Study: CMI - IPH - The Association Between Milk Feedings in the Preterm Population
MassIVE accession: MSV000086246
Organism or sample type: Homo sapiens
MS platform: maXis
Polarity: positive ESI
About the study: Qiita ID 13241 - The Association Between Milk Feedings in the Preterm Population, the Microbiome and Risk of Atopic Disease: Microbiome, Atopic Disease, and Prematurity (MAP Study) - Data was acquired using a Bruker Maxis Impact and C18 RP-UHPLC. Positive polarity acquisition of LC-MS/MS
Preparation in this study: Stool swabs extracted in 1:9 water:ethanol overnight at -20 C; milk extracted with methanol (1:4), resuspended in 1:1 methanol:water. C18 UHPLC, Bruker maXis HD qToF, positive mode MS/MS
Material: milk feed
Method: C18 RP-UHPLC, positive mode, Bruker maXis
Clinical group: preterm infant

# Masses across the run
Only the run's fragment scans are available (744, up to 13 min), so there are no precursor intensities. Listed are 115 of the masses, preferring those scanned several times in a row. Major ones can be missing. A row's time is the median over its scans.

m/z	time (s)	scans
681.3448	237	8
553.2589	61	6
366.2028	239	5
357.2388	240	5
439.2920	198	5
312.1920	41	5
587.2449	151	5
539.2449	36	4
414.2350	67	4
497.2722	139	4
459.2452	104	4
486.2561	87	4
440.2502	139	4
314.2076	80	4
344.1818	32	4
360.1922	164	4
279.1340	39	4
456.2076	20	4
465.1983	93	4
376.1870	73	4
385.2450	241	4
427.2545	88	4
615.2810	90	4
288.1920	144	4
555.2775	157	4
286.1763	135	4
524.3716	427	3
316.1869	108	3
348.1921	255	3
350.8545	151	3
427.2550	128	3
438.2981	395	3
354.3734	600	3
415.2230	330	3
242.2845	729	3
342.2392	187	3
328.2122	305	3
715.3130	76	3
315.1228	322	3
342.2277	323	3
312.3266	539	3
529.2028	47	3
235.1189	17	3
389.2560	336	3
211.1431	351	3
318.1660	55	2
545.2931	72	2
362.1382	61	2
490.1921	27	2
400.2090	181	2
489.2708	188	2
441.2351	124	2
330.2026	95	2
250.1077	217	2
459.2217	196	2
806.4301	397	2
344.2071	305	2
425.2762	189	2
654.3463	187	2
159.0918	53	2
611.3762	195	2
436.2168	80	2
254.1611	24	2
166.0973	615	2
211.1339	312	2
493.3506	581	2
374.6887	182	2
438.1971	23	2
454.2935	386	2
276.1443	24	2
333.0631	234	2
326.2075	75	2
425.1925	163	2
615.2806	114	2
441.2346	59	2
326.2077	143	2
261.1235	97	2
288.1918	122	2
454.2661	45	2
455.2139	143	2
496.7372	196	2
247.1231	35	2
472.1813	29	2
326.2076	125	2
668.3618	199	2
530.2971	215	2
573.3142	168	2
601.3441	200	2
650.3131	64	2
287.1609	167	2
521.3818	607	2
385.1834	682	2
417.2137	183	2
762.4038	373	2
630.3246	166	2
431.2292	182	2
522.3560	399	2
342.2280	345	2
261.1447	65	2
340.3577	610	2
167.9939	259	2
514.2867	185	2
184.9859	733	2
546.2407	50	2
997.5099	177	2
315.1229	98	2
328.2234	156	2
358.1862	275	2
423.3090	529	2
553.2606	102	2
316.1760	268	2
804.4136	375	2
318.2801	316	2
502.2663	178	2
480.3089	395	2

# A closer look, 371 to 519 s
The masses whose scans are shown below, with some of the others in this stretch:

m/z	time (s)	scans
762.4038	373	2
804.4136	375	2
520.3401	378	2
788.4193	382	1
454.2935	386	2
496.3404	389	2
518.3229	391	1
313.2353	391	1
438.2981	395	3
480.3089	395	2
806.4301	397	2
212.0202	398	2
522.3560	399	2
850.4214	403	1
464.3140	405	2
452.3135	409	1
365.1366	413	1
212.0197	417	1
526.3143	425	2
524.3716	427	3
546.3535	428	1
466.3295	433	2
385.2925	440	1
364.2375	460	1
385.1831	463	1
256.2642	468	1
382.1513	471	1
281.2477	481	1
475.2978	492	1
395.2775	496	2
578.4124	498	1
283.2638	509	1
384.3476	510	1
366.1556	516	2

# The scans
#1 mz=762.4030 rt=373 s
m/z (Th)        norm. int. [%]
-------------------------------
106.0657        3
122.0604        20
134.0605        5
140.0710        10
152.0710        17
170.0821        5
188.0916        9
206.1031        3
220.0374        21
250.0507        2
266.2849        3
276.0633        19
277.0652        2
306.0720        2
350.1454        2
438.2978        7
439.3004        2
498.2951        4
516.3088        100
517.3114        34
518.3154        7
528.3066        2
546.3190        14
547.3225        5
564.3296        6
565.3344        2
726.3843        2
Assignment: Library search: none. No formula scored well. Small ions: 152.0710 C8H10NO2+, 140.0710 C7H10NO2+, 122.0604 C7H8NO+.

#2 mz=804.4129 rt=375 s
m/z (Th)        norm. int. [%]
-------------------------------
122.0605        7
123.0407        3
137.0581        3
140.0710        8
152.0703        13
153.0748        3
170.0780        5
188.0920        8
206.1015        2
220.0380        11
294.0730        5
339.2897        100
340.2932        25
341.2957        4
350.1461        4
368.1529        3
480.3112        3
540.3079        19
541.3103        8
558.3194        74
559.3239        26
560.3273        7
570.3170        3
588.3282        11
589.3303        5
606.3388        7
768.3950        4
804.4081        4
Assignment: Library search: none. No formula scored well. Small ions: 140.0710 C7H10NO2+, 122.0605 C7H8NO+.

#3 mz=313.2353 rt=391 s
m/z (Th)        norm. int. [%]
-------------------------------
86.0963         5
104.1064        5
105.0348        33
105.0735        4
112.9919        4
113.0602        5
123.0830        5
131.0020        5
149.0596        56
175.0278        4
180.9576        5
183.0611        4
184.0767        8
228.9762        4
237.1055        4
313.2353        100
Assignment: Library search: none. No formula scored well. Small ions: 113.0602 C6H9O2+, 86.0963 C5H12N+.

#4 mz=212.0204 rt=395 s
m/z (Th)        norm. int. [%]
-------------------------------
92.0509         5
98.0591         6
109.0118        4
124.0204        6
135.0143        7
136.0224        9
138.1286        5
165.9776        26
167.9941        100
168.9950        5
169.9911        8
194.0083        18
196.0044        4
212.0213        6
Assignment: Tentative composition C9H10NOS2+. This spectrum alone may not be enough to confirm it.
Peak formulas, by exact mass: m/z 136.0224 C7H6NS+ loss of C2H4OS; m/z 165.9776 C7H4NS2+ loss of C2H6O; m/z 167.9941 C7H6NS2+ loss of C2H4O; m/z 212.0213 C9H10NOS2+ (precursor)
Chance of each structure for C9H9NOS2 [M+H]+: 45% 2-(1,3-benzothiazol-2-ylsulfanyl)ethanol, OCCSc1nc2ccccc2s1; 55% other

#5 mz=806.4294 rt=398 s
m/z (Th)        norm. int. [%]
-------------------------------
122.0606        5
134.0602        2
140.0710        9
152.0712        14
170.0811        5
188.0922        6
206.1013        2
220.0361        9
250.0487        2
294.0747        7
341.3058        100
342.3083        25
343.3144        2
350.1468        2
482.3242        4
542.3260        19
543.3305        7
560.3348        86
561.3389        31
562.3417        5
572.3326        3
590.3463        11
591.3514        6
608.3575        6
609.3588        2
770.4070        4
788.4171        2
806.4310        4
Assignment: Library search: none. No formula scored well. Small ions: 152.0712 C8H10NO2+, 140.0710 C7H10NO2+, 122.0606 C7H8NO+.

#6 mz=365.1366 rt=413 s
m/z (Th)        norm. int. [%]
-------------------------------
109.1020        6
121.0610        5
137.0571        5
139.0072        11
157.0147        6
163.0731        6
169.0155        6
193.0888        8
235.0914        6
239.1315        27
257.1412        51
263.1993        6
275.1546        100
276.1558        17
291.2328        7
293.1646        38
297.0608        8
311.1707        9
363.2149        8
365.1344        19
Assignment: The ion is C20H22NaO5+. This scan alone may not settle the call. Much of the strong signal is not assigned to this ion.

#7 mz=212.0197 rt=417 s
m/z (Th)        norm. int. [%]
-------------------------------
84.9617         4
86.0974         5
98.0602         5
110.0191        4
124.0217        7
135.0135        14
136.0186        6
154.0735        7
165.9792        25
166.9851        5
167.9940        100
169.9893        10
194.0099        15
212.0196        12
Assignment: [M+H]+ of C9H9NOS2, probably 2-(1,3-benzothiazol-2-ylsulfanyl)ethanol, OCCSc1nc2ccccc2s1. Likely class: Benzothiazoles.
Peak formulas, by exact mass: m/z 98.0602 C5H8NO+; m/z 124.0217 C6H6NS+ loss of C3H4OS; m/z 135.0135 C7H5NS+•; m/z 165.9792 C7H4NS2+ loss of C2H6O; m/z 167.9940 C7H6NS2+ loss of C2H4O; m/z 194.0099 C9H8NS2+ loss of H2O; m/z 212.0196 C9H10NOS2+ (precursor)
Chance of each structure for C9H9NOS2 [M+H]+: 72% 2-(1,3-benzothiazol-2-ylsulfanyl)ethanol, OCCSc1nc2ccccc2s1; 3% 1-(1,3-benzothiazol-2-ylsulfanyl)ethanol, CC(O)Sc1nc2ccccc2s1; 3% 2-(2,1-benzothiazol-3-ylsulfanyl)ethanol, OCCSc1snc2ccccc12; 22% other

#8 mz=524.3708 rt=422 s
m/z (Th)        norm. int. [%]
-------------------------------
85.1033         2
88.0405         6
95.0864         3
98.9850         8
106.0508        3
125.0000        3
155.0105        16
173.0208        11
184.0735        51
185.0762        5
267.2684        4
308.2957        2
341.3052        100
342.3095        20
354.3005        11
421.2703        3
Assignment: The ion is C26H55NO7P+. Likely class: Glycerophospholipids.
Peak formulas, by exact mass: m/z 98.9850 H4O4P+; m/z 155.0105 C3H8O5P+; m/z 173.0208 C3H10O6P+; m/z 184.0735 C5H15NO4P+; m/z 267.2684 C18H35O+; m/z 341.3052 C21H41O3+; m/z 354.3005 C21H40NO3+

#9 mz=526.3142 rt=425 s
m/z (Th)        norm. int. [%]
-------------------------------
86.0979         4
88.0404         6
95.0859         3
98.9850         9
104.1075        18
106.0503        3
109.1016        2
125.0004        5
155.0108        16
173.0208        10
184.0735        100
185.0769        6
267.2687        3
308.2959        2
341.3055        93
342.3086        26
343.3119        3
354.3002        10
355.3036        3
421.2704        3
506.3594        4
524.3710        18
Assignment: Tentatively the lipid LPS 18:0 (C24H48NO9P, [M+H]+).
Peak formulas, by exact mass: m/z 88.0404 C3H6NO2+; m/z 98.9850 H4O4P+; m/z 104.1075 C5H14NO+; m/z 125.0004 C2H6O4P+; m/z 155.0108 C3H8O5P+; m/z 173.0208 C3H10O6P+; m/z 184.0735 C5H15NO4P+; m/z 341.3055 C21H41O3+; m/z 354.3002 C21H40NO3+

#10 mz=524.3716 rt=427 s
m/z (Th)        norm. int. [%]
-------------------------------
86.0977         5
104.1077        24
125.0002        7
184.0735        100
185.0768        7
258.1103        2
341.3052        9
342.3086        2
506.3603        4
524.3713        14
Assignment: LPC 18:0, C26H54NO7P, [M+H]+; lysophosphatidylcholine by its class-specific fragments.
Peak formulas, by exact mass: m/z 104.1077 C5H14NO+; m/z 125.0002 C2H6O4P+; m/z 184.0735 C5H15NO4P+; m/z 341.3052 C21H41O3+; m/z 506.3603 C26H53NO6P+ loss of H2O; m/z 524.3713 C26H55NO7P+ (precursor)

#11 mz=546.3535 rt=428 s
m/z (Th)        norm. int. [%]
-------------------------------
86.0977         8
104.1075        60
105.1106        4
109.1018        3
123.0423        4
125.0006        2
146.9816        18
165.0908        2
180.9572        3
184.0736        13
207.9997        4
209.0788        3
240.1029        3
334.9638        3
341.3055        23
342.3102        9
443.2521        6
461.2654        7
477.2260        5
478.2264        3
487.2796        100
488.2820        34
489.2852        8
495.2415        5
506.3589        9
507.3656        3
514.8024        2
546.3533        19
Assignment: Comes out with scan 10, and together they fit one molecule, C26H54NO7P, as [M+H]+ there and [M+Na]+ here. Tentatively the lipid LPC 18:0 (C26H54NO7P, [M+Na]+).
Peak formulas, by exact mass: m/z 104.1075 C5H14NO+; m/z 123.0423 C5H8NaO2+; m/z 146.9816 C2H5NaO4P+; m/z 341.3055 C21H41O3+; m/z 461.2654 C21H43NaO7P+ loss of C5H11N; m/z 487.2796 C23H45NaO7P+ loss of C3H9N; m/z 546.3533 C26H54NNaO7P+ (precursor)

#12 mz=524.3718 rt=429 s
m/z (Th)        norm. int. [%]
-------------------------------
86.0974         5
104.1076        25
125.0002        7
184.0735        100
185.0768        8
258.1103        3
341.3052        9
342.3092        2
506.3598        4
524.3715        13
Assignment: Lipid: LPC 18:0 (C26H54NO7P, [M+H]+).
Peak formulas, by exact mass: m/z 86.0974 C5H12N+; m/z 104.1076 C5H14NO+; m/z 125.0002 C2H6O4P+; m/z 184.0735 C5H15NO4P+; m/z 341.3052 C21H41O3+; m/z 506.3598 C26H53NO6P+ loss of H2O; m/z 524.3715 C26H55NO7P+ (precursor)

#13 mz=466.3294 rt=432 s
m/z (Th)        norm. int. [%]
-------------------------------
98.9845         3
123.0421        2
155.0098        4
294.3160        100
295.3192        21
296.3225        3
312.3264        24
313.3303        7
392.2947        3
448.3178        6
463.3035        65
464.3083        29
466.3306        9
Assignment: Tentative composition C23H49NO6P+. This spectrum alone may not be enough to confirm it.
Peak formulas, by exact mass: m/z 155.0098 C3H8O5P+; m/z 294.3160 C20H40N+; m/z 312.3264 C20H42NO+; m/z 466.3306 C23H49NO6P+ (precursor)

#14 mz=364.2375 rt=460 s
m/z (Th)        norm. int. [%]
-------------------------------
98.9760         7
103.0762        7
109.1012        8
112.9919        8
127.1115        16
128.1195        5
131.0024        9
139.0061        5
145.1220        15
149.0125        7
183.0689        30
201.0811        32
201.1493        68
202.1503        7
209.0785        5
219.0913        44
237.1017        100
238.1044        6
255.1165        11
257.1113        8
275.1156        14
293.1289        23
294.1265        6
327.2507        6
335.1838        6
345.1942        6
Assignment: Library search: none. No formula scored well. Small ions: 127.1115 C8H15O+, 109.1012 C8H13+.

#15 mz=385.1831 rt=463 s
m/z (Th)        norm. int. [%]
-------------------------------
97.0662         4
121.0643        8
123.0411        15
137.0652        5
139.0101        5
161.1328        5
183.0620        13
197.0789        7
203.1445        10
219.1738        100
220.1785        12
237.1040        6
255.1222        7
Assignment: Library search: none. No formula scored well.

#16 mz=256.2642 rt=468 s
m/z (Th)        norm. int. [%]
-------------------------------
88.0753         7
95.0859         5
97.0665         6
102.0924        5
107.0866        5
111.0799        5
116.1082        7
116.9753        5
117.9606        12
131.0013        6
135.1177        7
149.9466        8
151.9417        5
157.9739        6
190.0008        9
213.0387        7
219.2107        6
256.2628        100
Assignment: The ion is C16H34NO+. This scan alone may not settle the call.

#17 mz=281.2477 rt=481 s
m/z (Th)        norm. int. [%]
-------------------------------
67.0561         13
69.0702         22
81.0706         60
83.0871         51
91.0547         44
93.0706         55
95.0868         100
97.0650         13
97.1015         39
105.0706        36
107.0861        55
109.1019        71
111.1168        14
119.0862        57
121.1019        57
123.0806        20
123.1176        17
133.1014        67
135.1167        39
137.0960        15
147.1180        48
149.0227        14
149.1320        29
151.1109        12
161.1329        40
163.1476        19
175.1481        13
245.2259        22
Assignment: The ion is C18H33O2+. Likely class: Fatty Acyls.
Peak formulas, by exact mass: m/z 69.0702 C5H9+; m/z 81.0706 C6H9+; m/z 91.0547 C7H7+; m/z 93.0706 C7H9+; m/z 97.0650 C6H9O+; m/z 97.1015 C7H13+; m/z 105.0706 C8H9+; m/z 107.0861 C8H11+; m/z 109.1019 C8H13+; m/z 111.1168 C8H15+; m/z 119.0862 C9H11+; m/z 121.1019 C9H13+; m/z 123.0806 C8H11O+; m/z 123.1176 C9H15+; m/z 133.1014 C10H13+; m/z 135.1167 C10H15+; m/z 137.0960 C9H13O+; m/z 147.1180 C11H15+; m/z 149.1320 C11H17+; m/z 163.1476 C12H19+; m/z 245.2259 C18H29+ loss of 2 H2O

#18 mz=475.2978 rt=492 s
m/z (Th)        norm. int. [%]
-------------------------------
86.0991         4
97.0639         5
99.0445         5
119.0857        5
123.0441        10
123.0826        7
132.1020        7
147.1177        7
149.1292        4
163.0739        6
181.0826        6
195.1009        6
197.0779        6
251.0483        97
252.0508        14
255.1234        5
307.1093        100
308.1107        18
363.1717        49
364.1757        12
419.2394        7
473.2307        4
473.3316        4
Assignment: Ion C28H44O4P+, likely [M+H]+ of C28H43O4P; structure open.

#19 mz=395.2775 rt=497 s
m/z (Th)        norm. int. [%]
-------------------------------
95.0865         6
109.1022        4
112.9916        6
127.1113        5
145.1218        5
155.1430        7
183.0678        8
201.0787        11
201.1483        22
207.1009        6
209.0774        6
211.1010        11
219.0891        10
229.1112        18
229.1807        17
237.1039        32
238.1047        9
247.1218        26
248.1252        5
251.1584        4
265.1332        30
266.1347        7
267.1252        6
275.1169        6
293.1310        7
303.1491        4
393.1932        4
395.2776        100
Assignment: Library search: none. No formula scored well. Small ions: 155.1430 C10H19O+.

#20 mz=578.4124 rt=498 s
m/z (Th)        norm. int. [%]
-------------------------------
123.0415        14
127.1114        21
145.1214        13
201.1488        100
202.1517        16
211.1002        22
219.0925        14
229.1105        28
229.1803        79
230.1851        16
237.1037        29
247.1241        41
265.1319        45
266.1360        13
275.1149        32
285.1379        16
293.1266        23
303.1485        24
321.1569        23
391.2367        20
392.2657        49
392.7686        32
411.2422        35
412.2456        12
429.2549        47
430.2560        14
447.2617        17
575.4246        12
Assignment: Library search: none. No formula scored well.

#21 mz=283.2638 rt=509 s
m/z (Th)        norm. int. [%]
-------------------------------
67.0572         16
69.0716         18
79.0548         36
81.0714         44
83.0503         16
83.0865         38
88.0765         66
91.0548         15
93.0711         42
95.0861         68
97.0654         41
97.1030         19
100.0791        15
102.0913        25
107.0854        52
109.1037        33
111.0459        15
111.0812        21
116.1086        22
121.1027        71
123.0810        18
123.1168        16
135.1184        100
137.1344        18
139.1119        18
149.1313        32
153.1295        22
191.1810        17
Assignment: The ion is C18H35O2+. This scan alone may not settle the call. Much of the strong signal is not assigned to this ion.

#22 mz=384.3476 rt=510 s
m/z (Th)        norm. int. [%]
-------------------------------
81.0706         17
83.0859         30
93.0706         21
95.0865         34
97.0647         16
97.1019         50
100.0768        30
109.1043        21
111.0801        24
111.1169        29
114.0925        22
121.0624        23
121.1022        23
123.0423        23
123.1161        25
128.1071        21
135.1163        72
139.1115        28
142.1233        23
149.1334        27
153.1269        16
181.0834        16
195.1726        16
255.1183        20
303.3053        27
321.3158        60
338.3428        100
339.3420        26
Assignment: Ion C23H46NO3+, likely [M+H]+ of C23H45NO3; structure open.
Peak formulas, by exact mass: m/z 81.0706 C6H9+; m/z 83.0859 C6H11+; m/z 93.0706 C7H9+; m/z 95.0865 C7H11+; m/z 97.0647 C6H9O+; m/z 97.1019 C7H13+; m/z 100.0768 C5H10NO+; m/z 111.0801 C7H11O+; m/z 111.1169 C8H15+; m/z 114.0925 C6H12NO+; m/z 121.1022 C9H13+; m/z 123.1161 C9H15+; m/z 128.1071 C7H14NO+; m/z 135.1163 C10H15+; m/z 139.1115 C9H15O+; m/z 142.1233 C8H16NO+; m/z 149.1334 C11H17+; m/z 153.1269 C10H17O+; m/z 303.3053 C22H39+; m/z 321.3158 C22H41O+ loss of CH5NO2; m/z 338.3428 C22H44NO+ loss of CH2O2
Chance of each structure for C23H45NO3 [M+H]+: 14% 23-amino-23-oxotricosanoic acid, NC(=O)CCCCCCCCCCCCCCCCCCCCCC(=O)O; 86% other

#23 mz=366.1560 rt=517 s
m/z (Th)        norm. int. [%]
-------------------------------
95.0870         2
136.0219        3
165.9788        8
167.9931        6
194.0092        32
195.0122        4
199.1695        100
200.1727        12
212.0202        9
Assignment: Ion C19H28NO2S2+, likely [M+H]+ of C19H27NO2S2; structure open.
Peak formulas, by exact mass: m/z 165.9788 C7H4NS2+; m/z 167.9931 C7H6NS2+; m/z 194.0092 C9H8NS2+; m/z 199.1695 C12H23O2+; m/z 212.0202 C9H10NOS2+
Chance of each structure for C19H27NO2S2 [M+H]+: 22% CCCCCCCCCC(=O)OCCSc1nc2ccccc2s1 (in silico); 78% other

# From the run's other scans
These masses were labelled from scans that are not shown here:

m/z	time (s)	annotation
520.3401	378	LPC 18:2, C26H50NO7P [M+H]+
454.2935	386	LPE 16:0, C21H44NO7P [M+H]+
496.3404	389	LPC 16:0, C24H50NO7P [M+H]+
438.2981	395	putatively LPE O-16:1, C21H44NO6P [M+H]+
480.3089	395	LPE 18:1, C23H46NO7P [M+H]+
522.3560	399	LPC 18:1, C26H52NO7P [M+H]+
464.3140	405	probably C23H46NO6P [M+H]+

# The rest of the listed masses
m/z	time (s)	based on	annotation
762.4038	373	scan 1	unknown
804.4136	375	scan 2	unknown
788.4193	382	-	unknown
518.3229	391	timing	probably [M+Na]+ of the molecule that gives 496.3404 (LPC 16:0)
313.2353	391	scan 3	unknown
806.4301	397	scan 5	unknown
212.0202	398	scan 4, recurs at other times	tentatively C9H10NOS2+ (perhaps background, or a peak's tail)
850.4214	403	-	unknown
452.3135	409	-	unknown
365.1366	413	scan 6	probably C20H22NaO5+ (the spectrum may be mixed)
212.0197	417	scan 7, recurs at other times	likely 2-(1,3-benzothiazol-2-ylsulfanyl)ethanol, C9H9NOS2 [M+H]+, usually a lab contaminant (perhaps background, or a peak's tail)
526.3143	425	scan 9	tentatively LPS 18:0, C24H48NO9P [M+H]+
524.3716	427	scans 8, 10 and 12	LPC 18:0, C26H54NO7P [M+H]+
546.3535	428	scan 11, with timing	probably [M+Na]+ of the molecule that gives 524.3716 (LPC 18:0)
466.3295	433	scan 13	tentatively C23H49NO6P+
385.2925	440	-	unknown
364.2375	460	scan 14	unknown
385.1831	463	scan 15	unknown
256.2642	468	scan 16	probably C16H34NO+
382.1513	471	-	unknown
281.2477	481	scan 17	C18H33O2+
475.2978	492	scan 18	probably C28H43O4P [M+H]+
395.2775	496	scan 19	unknown
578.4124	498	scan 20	unknown
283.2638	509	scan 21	probably C18H35O2+ (the spectrum may be mixed)
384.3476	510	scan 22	probably C23H45NO3 [M+H]+
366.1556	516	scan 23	probably C19H27NO2S2 [M+H]+

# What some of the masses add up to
- At 389 s, 2 masses probably come from one molecule, LPC 16:0 (C24H50NO7P): 496.3404 [M+H]+ and 518.3229 [M+Na]+.
- At 427 s, 2 masses probably come from one molecule, LPC 18:0 (C26H54NO7P): 524.3716 [M+H]+ and 546.3535 [M+Na]+.